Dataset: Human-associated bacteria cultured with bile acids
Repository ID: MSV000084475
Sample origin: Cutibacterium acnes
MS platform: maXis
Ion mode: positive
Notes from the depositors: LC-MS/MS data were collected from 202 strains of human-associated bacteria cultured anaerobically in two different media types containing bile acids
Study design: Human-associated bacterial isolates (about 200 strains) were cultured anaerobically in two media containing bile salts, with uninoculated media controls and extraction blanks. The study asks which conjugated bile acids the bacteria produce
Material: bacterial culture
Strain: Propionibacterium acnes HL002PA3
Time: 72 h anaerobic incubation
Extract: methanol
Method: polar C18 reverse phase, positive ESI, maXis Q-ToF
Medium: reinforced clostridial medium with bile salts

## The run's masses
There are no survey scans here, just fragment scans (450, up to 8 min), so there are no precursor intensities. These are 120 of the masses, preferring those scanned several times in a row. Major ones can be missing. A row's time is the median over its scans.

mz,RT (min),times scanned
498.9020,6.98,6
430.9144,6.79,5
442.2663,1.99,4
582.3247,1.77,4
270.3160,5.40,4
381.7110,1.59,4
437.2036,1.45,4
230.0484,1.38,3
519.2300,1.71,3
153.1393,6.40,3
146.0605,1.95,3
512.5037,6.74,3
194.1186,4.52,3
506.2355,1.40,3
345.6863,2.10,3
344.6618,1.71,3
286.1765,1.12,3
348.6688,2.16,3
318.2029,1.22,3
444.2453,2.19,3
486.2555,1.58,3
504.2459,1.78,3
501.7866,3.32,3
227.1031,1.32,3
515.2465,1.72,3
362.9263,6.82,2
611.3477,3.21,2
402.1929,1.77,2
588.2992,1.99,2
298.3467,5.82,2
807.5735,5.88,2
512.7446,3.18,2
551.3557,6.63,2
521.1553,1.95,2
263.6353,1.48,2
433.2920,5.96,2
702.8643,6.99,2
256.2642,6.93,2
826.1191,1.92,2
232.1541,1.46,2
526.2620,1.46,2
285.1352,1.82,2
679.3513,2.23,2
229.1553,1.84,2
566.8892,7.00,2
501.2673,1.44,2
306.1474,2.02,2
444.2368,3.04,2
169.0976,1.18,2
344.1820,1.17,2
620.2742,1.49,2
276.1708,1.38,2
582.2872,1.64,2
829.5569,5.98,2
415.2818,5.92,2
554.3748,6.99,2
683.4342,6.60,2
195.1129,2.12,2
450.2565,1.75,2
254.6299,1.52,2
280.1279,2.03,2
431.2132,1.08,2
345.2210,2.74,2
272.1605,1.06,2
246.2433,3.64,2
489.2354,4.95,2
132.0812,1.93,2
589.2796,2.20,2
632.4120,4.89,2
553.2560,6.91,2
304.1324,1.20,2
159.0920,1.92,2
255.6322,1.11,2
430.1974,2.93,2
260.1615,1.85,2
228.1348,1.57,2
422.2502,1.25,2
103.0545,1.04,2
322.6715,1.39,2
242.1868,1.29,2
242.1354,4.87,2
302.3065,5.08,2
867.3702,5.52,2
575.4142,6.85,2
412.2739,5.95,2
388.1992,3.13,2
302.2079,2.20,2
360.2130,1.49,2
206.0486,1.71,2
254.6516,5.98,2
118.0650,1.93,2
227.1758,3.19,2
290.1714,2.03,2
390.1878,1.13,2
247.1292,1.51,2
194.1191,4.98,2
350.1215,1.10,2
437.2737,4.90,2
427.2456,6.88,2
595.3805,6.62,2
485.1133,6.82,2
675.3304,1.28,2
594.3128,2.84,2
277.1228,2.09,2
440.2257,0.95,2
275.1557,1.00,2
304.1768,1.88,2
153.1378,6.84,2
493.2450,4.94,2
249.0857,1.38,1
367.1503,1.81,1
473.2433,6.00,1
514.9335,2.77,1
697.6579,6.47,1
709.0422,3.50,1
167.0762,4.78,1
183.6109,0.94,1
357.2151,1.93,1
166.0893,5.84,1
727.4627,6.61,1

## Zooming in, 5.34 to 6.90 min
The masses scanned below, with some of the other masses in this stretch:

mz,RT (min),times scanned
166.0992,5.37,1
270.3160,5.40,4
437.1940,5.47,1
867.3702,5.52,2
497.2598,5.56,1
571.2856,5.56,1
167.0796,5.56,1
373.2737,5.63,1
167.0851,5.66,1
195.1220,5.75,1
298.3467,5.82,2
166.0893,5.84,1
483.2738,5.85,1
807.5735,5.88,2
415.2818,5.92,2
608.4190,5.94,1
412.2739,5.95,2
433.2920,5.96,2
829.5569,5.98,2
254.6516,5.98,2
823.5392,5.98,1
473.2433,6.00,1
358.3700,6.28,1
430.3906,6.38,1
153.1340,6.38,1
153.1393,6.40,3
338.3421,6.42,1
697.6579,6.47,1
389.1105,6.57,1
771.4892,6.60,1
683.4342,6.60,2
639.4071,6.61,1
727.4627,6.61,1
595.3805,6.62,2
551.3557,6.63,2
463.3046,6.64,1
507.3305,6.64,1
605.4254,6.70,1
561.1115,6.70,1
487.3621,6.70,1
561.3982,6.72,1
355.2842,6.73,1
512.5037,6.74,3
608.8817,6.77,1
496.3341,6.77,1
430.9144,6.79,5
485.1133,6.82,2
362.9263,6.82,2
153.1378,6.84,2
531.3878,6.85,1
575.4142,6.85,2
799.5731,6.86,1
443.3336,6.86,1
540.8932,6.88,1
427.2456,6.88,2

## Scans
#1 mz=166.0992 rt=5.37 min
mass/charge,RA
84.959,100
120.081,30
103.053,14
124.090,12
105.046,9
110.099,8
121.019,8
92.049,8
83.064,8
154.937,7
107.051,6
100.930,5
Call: By mass alone: 120.081 C8H10N+, 92.049 C6H6N+. No formula scored well. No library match.

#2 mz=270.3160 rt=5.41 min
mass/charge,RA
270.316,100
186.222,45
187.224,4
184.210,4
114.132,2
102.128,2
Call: Composition C18H40N+; not identified further. A better scan would help confirm this.
Peak assignments: 270.316 C18H40N+ precursor; 186.222 C12H28N+ loss of C6H12; 102.128 C6H16N+ loss of C12H24

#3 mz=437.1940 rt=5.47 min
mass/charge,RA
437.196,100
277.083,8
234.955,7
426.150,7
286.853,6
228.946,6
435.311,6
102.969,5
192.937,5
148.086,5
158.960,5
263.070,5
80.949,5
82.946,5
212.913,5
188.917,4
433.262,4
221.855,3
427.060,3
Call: Best ion formula, uncertain: C24H30NaO6+. A better scan would help confirm this.

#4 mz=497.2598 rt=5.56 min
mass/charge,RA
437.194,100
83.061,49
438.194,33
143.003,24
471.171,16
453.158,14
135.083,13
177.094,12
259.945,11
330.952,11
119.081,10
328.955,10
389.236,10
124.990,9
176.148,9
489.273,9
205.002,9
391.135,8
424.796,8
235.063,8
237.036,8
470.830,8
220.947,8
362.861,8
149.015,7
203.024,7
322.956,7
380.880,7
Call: By mass alone: 119.081 C4H11N2O2+, 83.061 C4H7N2+. No formula scored well. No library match.

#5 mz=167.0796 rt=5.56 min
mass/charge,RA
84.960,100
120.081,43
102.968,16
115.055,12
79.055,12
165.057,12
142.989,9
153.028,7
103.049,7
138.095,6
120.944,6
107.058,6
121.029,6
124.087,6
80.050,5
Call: By mass alone: 103.049 C3H7N2O2+. No formula scored well. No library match.

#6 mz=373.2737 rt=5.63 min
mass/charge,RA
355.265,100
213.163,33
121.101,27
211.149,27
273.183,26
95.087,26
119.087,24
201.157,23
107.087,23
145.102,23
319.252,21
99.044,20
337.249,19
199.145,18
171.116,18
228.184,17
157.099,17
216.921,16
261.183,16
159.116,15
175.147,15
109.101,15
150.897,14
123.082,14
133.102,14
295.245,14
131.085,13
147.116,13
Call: Composition C24H37O3+; not identified further.

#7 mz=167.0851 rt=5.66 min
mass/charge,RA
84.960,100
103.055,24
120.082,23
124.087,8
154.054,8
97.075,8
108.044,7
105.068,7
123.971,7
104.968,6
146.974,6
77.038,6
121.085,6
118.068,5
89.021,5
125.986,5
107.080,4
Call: By mass alone: 103.055 C8H7+. No formula scored well. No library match.

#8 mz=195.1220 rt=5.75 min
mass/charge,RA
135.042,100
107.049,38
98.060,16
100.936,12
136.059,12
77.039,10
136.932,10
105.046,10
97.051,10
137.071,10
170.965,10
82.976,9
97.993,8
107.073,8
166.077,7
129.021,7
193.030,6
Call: By mass alone: 98.060 C5H8NO+, 97.051 C3H5N4+, 77.039 C6H5+. No formula scored well. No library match.

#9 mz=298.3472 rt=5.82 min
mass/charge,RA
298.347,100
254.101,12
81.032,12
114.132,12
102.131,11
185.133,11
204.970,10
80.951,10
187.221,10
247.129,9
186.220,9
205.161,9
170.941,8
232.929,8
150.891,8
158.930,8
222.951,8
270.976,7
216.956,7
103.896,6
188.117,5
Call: Best ion formula, uncertain: C20H44N+.

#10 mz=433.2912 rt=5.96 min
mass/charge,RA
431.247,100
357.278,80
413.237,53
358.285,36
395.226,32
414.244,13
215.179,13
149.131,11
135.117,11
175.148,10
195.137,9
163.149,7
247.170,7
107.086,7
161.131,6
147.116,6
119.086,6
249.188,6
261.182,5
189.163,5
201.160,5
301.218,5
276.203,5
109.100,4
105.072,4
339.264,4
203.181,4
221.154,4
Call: Best ion formula, uncertain: C24H42NaO5+. This ion alone may not settle the call. Some main peaks are unassigned, so the spectrum may be mixed.

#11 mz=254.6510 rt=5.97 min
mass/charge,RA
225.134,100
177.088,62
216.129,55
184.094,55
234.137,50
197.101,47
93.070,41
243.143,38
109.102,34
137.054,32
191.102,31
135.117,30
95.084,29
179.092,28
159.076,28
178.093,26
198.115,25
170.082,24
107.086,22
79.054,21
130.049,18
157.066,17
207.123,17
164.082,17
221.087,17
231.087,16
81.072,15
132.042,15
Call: No formula scored well. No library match.

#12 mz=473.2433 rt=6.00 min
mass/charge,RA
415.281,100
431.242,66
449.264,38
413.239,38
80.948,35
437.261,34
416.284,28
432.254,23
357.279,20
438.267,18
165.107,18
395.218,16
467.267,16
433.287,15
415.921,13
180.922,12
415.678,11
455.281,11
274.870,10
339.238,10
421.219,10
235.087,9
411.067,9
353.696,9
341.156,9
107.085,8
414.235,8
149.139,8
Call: By mass alone: 149.139 C5H17N4O+, 107.085 C8H11+. No formula scored well. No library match.

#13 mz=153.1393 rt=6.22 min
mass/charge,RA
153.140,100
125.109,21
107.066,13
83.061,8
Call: Best ion formula, uncertain: C9H17N2+.

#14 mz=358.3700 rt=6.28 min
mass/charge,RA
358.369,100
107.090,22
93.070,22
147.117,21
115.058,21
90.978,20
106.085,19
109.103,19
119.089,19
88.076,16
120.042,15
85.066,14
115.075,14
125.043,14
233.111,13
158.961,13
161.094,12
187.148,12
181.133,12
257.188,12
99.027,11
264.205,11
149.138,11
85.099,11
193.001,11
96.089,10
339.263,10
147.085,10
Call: Best ion formula, uncertain: C22H48NO2+. A better scan would help confirm this.

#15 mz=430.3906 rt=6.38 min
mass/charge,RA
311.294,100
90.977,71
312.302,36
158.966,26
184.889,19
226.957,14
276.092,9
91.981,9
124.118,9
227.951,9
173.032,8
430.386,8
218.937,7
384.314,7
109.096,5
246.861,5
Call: Tentatively bis(2-hydroxyethyl)-methyl-(2-octadecanoyloxyethyl)azanium, CCCCCCCCCCCCCCCCCC(=O)OCC[N+](C)(CCO)CCO or a related isomer (C25H52NO4, [M]+). A better scan would help confirm this.
Peak assignments: 430.386 C25H52NO4+ precursor; 311.294 C20H39O2+ loss of C5H13NO2

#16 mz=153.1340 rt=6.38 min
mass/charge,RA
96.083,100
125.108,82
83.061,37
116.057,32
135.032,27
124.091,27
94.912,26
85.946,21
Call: No formula scored well. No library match.

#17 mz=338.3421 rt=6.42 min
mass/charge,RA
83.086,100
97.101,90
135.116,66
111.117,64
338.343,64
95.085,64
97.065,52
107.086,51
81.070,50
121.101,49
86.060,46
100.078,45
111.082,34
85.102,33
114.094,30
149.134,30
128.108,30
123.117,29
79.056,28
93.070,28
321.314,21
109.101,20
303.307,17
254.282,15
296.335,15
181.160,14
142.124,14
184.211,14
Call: Tentatively the lipid FA 22:1 amide (C22H43NO, [M+H]+).
Peak assignments: 338.343 C22H44NO+ precursor; 321.314 C22H41O+ loss of NH3; 135.116 C10H15+; 128.108 C7H14NO+; 123.117 C9H15+; 121.101 C9H13+; 111.117 C8H15+; 109.101 C8H13+; 107.086 C8H11+; 97.101 C7H13+; 97.065 C6H9O+; 95.085 C7H11+; 93.070 C7H9+; 86.060 C4H8NO+; 83.086 C6H11+; 81.070 C6H9+

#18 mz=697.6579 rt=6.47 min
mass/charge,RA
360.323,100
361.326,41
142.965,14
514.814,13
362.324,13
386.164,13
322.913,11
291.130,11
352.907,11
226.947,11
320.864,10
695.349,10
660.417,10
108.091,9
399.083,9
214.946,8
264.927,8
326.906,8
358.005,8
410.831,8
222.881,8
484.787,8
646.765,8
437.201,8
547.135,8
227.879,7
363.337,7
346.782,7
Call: Appears at about the same time as scan 17, and together they fit one molecule, C22H43NO, as [M+H]+ there and [2M+Na]+ here. That would make the ion C44H86N2NaO2+.

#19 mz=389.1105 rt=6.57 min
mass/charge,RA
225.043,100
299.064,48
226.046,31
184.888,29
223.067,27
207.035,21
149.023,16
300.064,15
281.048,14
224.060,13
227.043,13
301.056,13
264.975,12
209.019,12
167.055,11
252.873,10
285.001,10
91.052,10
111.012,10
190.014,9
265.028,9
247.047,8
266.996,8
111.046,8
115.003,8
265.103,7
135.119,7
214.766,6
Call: By mass alone: 115.003 C4H3O4+. No formula scored well. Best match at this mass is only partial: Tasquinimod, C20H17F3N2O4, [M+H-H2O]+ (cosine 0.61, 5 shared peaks).

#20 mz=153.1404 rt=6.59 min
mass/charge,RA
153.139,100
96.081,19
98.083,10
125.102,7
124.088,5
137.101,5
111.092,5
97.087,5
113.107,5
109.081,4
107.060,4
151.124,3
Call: Best ion formula, uncertain: C9H17N2+.
Peak assignments: 153.139 C9H17N2+ precursor; 113.107 C6H13N2+ loss of C3H4; 111.092 C6H11N2+ loss of C3H6; 96.081 C6H10N+ loss of C3H7N

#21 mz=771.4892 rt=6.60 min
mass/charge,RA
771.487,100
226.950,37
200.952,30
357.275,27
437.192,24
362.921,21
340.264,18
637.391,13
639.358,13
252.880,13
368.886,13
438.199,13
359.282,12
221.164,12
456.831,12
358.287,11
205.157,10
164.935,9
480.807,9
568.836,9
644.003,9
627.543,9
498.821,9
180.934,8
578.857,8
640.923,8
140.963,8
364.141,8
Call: Best ion formula, uncertain: C40H72N2O10P+. A better scan would help confirm this.

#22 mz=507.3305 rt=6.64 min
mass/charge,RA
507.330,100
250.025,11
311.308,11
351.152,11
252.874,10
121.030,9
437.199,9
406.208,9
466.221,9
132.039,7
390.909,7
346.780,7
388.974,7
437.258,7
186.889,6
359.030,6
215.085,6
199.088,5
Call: Best ion formula, uncertain: C29H47O7+. A better scan would help confirm this.

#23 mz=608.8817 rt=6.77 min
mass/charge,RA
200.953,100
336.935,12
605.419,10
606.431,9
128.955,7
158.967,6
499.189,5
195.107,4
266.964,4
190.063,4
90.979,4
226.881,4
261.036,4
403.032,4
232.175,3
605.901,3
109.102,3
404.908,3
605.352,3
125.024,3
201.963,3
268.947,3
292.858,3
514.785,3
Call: Reads as inorganic or metal-containing ion. A better scan would help confirm this.

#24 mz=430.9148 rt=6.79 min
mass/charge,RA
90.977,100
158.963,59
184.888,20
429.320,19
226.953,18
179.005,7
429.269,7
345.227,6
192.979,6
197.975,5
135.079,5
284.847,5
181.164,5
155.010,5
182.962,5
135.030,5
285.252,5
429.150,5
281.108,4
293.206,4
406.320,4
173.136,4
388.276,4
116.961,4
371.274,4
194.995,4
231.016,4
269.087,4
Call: Reads as salt cluster ion.

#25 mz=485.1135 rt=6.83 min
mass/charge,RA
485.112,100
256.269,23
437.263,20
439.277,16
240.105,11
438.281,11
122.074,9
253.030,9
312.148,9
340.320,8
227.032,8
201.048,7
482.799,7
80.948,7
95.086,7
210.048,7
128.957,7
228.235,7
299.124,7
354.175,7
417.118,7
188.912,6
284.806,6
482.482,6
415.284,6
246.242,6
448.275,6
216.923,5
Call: Best ion formula, uncertain: C23H21F3N2NaO3S+. This ion alone may not settle the call.

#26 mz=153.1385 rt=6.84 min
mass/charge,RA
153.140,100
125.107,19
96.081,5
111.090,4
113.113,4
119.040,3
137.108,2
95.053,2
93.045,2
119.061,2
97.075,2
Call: Composition C9H17N2+; not identified further. Likely class: Azepanes. A better scan would help confirm this.
Peak assignments: 153.140 C9H17N2+ precursor; 137.108 C8H13N2+ loss of CH4; 125.107 C7H13N2+ loss of C2H4; 97.075 C5H9N2+ loss of C4H8; 96.081 C6H10N+ loss of C3H7N

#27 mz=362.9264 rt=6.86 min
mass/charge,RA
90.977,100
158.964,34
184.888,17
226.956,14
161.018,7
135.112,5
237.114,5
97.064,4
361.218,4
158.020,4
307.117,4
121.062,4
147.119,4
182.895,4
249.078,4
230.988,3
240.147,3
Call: Reads as salt cluster ion.

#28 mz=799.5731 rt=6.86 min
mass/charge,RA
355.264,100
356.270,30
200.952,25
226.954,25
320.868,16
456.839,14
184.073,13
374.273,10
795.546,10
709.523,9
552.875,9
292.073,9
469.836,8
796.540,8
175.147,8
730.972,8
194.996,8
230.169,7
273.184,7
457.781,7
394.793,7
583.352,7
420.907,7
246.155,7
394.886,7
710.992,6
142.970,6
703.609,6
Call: Best ion formula, uncertain: C48H79O9+. A better scan would help confirm this.

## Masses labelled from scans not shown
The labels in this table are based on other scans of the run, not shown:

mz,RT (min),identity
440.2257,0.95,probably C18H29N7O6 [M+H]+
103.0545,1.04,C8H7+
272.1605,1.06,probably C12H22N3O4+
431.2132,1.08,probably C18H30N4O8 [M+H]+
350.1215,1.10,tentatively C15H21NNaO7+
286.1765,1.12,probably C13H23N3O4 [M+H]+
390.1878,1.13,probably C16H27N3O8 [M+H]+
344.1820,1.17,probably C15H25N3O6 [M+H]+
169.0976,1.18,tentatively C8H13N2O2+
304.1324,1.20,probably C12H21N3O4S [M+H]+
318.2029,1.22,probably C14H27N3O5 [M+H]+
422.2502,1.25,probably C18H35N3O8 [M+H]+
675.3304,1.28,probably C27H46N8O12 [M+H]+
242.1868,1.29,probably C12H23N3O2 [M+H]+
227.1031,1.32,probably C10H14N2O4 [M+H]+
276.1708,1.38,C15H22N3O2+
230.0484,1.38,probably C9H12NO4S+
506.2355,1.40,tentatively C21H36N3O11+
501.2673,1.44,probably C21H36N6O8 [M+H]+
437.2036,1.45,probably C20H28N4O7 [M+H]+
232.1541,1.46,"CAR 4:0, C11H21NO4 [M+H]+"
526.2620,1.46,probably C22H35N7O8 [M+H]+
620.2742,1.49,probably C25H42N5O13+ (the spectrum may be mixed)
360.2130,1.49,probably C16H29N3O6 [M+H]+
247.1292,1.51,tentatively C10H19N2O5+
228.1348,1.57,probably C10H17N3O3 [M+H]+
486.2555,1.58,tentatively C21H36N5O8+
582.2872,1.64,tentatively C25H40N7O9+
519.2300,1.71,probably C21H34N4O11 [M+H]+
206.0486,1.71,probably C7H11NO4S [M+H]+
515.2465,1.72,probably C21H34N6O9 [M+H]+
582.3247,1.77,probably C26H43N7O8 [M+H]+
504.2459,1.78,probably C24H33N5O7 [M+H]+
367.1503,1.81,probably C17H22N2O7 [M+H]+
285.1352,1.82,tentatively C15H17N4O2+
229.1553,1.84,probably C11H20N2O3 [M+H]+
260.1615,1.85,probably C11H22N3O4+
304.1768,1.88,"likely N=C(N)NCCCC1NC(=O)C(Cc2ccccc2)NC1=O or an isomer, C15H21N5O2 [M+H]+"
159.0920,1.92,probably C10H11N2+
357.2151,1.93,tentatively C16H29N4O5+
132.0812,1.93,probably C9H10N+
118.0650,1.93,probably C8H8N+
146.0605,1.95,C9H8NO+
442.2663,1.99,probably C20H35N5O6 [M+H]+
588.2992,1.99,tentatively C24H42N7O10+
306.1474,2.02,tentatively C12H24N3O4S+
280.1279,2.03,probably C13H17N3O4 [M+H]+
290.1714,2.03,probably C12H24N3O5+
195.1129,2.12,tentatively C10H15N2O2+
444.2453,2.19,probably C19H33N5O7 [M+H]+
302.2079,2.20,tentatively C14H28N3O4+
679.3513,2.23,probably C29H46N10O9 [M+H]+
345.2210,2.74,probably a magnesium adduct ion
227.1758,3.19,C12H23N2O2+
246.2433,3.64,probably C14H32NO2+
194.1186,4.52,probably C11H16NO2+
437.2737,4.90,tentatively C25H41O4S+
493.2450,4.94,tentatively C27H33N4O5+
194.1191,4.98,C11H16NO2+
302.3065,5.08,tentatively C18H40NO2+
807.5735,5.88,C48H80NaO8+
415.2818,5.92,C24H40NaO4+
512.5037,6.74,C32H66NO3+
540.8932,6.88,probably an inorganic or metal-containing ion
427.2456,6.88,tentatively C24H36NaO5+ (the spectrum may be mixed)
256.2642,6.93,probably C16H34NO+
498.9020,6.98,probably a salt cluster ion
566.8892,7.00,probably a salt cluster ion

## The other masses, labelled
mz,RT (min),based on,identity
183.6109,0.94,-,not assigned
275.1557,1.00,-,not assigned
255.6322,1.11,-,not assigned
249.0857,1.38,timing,probably [M+Na]+ of the molecule that gives 227.1031 (C10H14N2O4)
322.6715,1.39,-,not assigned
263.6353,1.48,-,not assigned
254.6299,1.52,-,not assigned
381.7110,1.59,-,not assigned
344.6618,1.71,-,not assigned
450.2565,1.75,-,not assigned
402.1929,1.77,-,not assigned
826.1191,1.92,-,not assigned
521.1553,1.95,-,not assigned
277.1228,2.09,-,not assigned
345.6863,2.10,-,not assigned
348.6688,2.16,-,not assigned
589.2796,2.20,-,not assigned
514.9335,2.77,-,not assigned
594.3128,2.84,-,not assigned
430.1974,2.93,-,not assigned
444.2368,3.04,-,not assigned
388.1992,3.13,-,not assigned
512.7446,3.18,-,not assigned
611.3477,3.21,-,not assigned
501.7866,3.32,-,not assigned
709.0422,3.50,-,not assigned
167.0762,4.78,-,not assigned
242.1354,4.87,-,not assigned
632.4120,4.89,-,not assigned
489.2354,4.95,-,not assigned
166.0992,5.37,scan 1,not assigned
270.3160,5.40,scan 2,probably C18H40N+
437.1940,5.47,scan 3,tentatively C24H30NaO6+
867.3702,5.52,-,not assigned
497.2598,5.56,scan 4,not assigned
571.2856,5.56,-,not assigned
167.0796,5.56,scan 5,not assigned
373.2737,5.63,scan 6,probably C24H37O3+
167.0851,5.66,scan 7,not assigned
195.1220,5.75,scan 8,not assigned
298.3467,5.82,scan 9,tentatively C20H44N+
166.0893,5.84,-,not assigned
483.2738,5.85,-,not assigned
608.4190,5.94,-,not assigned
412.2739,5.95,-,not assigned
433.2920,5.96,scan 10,tentatively C24H42NaO5+ (the spectrum may be mixed)
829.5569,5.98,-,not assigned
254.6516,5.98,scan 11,not assigned
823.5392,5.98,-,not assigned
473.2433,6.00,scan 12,not assigned
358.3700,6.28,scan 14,tentatively C22H48NO2+
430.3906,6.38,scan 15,"tentatively bis(2-hydroxyethyl)-methyl-(2-octadecanoyloxyethyl)azanium or an isomer, C25H52NO4 [M]+, usually a lab contaminant"
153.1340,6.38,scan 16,not assigned
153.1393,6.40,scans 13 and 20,tentatively C9H17N2+
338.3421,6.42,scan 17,"tentatively FA 22:1 amide, C22H43NO [M+H]+, usually a lab contaminant"
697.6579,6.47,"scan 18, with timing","probably [2M+Na]+ of the molecule that gives 338.3421 (tentatively FA 22:1 amide), usually a lab contaminant"
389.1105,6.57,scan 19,not assigned
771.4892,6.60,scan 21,tentatively C40H72N2O10P+
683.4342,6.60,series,"likely a PEG-type polymer or detergent, in a series 44.026 Da apart in neutral mass"
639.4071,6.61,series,"likely a PEG-type polymer or detergent, in a series 44.026 Da apart in neutral mass"
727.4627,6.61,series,"likely a PEG-type polymer or detergent, in a series 44.026 Da apart in neutral mass"
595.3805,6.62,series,"likely a PEG-type polymer or detergent, in a series 44.026 Da apart in neutral mass"
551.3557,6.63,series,"likely a PEG-type polymer or detergent, in a series 44.026 Da apart in neutral mass"
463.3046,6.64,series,"likely a PEG-type polymer or detergent, in a series 44.026 Da apart in neutral mass"
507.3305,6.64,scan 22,"tentatively C29H47O7+, in a PEG-type series, so probably a contaminant"
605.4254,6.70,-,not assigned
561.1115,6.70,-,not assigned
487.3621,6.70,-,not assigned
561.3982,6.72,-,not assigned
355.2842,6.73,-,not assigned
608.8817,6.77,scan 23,probably an inorganic or metal-containing ion
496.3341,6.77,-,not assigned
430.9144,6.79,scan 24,probably a salt cluster ion
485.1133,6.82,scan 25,tentatively C23H21F3N2NaO3S+
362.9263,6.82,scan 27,probably a salt cluster ion
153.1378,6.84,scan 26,probably C9H17N2+
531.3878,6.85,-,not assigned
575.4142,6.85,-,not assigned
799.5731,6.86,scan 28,tentatively C48H79O9+
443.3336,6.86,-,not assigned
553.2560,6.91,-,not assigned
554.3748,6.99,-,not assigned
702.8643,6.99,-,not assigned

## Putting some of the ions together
- At 1.32 min, 2 masses probably come from one molecule, C10H14N2O4: 227.1031 [M+H]+ and 249.0857 [M+Na]+.
- At 6.42 min, 2 masses probably come from one molecule, tentatively FA 22:1 amide (C22H43NO), usually a lab contaminant: 338.3421 [M+H]+ and 697.6579 [2M+Na]+.